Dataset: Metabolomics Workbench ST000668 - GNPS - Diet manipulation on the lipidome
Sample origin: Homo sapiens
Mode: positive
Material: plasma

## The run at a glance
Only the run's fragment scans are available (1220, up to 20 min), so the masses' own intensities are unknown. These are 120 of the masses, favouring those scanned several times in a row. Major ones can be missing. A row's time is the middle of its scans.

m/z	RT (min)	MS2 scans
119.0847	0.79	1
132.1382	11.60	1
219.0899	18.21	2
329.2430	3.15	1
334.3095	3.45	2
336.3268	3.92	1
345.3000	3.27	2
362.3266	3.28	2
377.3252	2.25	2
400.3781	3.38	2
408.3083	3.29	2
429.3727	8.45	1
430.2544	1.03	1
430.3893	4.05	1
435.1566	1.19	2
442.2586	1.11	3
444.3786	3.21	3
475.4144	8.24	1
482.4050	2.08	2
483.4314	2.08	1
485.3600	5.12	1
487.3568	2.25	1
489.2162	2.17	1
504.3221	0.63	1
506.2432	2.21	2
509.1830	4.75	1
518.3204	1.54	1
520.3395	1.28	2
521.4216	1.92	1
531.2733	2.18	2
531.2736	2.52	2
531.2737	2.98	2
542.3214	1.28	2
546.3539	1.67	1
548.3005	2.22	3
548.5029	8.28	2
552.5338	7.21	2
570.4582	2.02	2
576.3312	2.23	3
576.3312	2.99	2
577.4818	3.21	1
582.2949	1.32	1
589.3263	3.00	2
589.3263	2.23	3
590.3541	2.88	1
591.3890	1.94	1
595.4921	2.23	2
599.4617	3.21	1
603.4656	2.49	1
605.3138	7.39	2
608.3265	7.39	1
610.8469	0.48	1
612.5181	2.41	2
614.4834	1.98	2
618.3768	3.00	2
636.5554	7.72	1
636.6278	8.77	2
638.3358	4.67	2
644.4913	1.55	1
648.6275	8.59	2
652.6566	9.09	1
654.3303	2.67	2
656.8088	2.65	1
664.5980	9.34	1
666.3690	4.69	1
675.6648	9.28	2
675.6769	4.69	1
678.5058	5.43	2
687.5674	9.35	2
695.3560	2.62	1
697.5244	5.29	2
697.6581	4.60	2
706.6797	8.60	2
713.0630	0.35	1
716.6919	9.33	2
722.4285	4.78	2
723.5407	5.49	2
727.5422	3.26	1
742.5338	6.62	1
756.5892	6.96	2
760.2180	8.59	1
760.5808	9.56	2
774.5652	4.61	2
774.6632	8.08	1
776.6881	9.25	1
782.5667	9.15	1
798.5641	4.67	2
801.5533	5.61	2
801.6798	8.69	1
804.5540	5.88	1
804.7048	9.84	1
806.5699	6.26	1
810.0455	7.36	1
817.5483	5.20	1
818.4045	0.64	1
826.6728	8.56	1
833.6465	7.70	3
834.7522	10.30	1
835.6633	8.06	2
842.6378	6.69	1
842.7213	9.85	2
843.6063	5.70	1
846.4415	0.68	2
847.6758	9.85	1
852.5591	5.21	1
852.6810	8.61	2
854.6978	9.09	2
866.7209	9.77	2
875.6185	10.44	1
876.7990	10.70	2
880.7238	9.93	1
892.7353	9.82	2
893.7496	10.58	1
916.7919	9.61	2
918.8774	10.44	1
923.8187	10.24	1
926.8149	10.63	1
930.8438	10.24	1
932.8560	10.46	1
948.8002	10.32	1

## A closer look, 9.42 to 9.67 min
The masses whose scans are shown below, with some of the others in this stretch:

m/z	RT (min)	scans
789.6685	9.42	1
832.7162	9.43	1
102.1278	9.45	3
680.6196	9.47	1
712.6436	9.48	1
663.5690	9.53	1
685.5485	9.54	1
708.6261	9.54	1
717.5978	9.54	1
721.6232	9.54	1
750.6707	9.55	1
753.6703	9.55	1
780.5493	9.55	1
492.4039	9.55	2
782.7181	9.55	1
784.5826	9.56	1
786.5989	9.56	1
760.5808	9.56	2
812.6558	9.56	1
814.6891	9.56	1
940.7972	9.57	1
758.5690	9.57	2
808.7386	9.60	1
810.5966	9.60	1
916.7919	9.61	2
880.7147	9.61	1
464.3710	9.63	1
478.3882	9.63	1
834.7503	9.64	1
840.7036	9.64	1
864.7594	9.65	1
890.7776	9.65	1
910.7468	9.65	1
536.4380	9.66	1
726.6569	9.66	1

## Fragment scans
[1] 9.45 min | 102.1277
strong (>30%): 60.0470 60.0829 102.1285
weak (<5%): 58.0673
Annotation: Best ion formula, uncertain: C6H16N+.

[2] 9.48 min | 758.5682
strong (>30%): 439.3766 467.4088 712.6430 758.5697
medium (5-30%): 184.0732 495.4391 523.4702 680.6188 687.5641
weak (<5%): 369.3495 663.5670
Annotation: Best ion formula, uncertain: C42H81NO8P+. Class: Glycerophospholipids.
Fragment ions: 184.0732 C5H15NO4P+ | 369.3495 C27H45+ | 439.3766 C27H51O4+ | 467.4088 C29H55O4+ | 495.4391 C31H59O4+ | 523.4702 C33H63O4+ | 758.5697 C42H81NO8P+ precursor

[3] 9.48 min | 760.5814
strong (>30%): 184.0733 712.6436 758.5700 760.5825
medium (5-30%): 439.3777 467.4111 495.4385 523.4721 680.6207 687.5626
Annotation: The ion is C42H83NO8P+.

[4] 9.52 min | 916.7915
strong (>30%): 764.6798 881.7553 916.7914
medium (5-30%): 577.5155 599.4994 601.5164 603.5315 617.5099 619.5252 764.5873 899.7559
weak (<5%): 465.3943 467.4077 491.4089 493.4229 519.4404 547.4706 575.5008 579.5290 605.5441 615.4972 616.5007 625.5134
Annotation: Best ion formula, uncertain: C57H106NO7+. Class: Glycerolipids.
Fragment ions: 465.3943 C29H53O4+ | 467.4077 C29H55O4+ | 491.4089 C31H55O4+ | 493.4229 C31H57O4+ | 519.4404 C33H59O4+ | 547.4706 C35H63O4+ | 575.5008 C37H67O4+ | 577.5155 C37H69O4+ | 599.4994 C39H67O4+ | 601.5164 C39H69O4+ | 603.5315 C39H71O4+ | 615.4972 C39H67O5+ | 617.5099 C39H69O5+ | 619.5252 C39H71O5+ | 764.6798 C47H90NO6+ | 881.7553 C57H101O6+ (H2O + NH3 lost) | 916.7914 C57H106NO7+ precursor

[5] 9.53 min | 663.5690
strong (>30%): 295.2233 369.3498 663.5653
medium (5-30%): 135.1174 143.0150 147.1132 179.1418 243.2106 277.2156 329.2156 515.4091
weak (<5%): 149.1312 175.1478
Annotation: C45H75O3+; most likely C45H74O3 as [M+H]+. No structure assigned. Class: Steroids and steroid derivatives.
Fragment ions: 135.1174 C10H15+ | 149.1312 C11H17+ | 175.1478 C13H19+ | 179.1418 C12H19O+ | 243.2106 C18H27+ | 277.2156 C18H29O2+ | 369.3498 C27H45+ | 663.5653 C45H75O3+ precursor
Structure candidates for C45H74O3 [M+H]+, most likely first: CCCCCc1oc(CCCCCCC(=O)OC2CCC3(C)C(=CCC4C3CCC3(C)C(C(C)CCCC(C)C)CCC43)C2)c(C)c1C: 0.14 | not listed: 0.86

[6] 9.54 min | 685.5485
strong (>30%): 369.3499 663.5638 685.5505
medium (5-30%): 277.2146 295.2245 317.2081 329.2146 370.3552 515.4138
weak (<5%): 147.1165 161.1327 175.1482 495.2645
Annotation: Appears at about the same time as scan 5, and the two masses fit one molecule, C45H74O3, as [M+H]+ there and [M+Na]+ here. So this ion is probably C45H74NaO3+.
Fragment ions: 147.1165 C11H15+ | 161.1327 C12H17+ | 175.1482 C13H19+ | 317.2081 C18H30NaO3+ | 685.5505 C45H74NaO3+ precursor

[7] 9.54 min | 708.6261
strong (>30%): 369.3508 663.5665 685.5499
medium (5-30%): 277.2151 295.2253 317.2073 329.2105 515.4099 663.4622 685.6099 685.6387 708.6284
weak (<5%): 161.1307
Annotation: C47H82NO3+; most likely C47H78O3 as [M+NH4]+. No structure assigned.
Fragment ions: 277.2151 C18H29O2+ | 295.2253 C18H31O3+ | 329.2105 C21H29O3+ | 369.3508 C27H45+ | 663.5665 C45H75O3+ (C2H7N lost) | 708.6284 C47H82NO3+ precursor
Structure candidates for C47H78O3 [M+NH4]+, most likely first: CCCc1oc(CCCCCCCCCCC(=O)OC2CCC3(C)C(=CCC4C3CCC3(C)C(C(C)CCCC(C)C)CCC43)C2)c(C)c1C: 0.07 | not listed: 0.93

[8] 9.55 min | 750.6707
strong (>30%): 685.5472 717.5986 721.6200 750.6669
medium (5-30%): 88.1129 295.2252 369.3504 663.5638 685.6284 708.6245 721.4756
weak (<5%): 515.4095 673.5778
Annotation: Mass differences fit C3H6 to 708.6245. Low-mass fragments fit 88.1129 C5H14N+. Formula: undetermined. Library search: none.

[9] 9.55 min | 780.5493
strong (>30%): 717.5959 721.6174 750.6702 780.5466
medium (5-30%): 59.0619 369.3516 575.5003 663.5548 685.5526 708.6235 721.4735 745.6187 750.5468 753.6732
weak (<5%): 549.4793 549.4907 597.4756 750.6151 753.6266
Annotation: Best ion formula, uncertain: C42H80NNaO8P+. Some main peaks are unassigned, so the spectrum may be mixed.

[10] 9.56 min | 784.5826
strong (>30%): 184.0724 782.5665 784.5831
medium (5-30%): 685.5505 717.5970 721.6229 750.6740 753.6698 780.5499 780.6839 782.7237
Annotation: Best ion formula, uncertain: C44H83NO8P+.

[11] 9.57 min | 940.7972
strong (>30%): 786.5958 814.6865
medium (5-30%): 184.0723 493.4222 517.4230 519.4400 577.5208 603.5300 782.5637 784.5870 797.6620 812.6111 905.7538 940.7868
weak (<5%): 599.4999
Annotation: Best ion formula, uncertain: C59H106NO7+. This scan alone may not settle the call.
Fragment ions: 493.4222 C31H57O4+ | 517.4230 C33H57O4+ | 519.4400 C33H59O4+ | 577.5208 C37H69O4+ | 599.4999 C39H67O4+ | 603.5300 C39H71O4+ | 797.6620 C51H89O6+ | 814.6865 C51H92NO6+ | 905.7538 C59H101O6+ (H2O + NH3 lost) | 940.7868 C59H106NO7+ precursor

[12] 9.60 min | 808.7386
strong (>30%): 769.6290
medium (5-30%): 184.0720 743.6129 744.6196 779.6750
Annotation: Best ion formula, uncertain: C50H98NO6+. Some main peaks are unassigned, so the spectrum may be mixed.

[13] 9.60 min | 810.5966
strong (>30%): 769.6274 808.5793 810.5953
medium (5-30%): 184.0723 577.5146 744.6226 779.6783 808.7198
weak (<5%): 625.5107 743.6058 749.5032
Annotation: Best ion formula, uncertain: C46H85NO8P+.

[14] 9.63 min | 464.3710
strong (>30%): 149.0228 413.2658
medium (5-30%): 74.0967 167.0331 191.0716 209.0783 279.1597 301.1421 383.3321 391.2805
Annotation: Best ion formula, uncertain: C28H50NO4+. This scan alone may not settle the call.

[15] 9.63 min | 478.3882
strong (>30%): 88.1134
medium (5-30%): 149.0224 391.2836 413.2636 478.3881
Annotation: Best ion formula, uncertain: C29H52NO4+. This scan alone may not settle the call.

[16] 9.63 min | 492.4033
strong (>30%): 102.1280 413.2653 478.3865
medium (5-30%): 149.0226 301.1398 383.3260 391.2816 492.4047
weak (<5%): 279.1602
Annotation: Best ion formula, uncertain: C30H54NO4+.
Fragment ions: 102.1280 C6H16N+ | 149.0226 C8H5O3+ | 279.1602 C16H23O4+ | 391.2816 C24H39O4+ | 478.3865 C29H52NO4+ (CH2 lost) | 492.4047 C30H54NO4+ precursor

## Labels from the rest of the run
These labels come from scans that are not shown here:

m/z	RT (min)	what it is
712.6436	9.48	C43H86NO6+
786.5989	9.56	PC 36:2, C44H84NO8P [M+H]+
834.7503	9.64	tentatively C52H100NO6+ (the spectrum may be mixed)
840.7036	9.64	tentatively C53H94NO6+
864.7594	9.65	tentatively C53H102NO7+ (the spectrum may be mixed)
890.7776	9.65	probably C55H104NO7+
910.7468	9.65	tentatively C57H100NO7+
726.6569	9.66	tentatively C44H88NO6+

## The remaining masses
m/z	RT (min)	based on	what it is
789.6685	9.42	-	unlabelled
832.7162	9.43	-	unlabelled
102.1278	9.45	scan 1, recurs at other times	tentatively C6H16N+ (perhaps background, or a peak's tail)
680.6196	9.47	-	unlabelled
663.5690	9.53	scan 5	probably C45H74O3 [M+H]+
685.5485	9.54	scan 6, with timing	probably [M+Na]+ of the molecule that gives 663.5690 (C45H74O3)
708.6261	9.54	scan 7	probably C47H78O3 [M+NH4]+
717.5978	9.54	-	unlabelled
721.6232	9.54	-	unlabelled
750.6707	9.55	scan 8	unlabelled
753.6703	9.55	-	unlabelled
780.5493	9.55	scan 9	tentatively C42H80NNaO8P+ (the spectrum may be mixed)
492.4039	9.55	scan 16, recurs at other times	tentatively C30H54NO4+ (perhaps background, or a peak's tail)
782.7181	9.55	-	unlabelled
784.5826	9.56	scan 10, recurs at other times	tentatively C44H83NO8P+ (perhaps background, or a peak's tail)
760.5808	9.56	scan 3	probably C42H83NO8P+
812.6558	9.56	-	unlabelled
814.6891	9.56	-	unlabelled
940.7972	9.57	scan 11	tentatively C59H106NO7+
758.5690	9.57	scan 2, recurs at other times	tentatively C42H81NO8P+ (perhaps background, or a peak's tail)
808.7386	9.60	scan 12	tentatively C50H98NO6+ (the spectrum may be mixed)
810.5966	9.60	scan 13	tentatively C46H85NO8P+
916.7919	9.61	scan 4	tentatively C57H106NO7+
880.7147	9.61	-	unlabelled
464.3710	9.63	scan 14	tentatively C28H50NO4+
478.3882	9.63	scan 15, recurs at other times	tentatively C29H52NO4+ (perhaps background, or a peak's tail)
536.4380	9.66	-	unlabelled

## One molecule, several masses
- At 9.53 min, 2 masses probably come from one molecule, C45H74O3: 663.5690 [M+H]+ and 685.5485 [M+Na]+.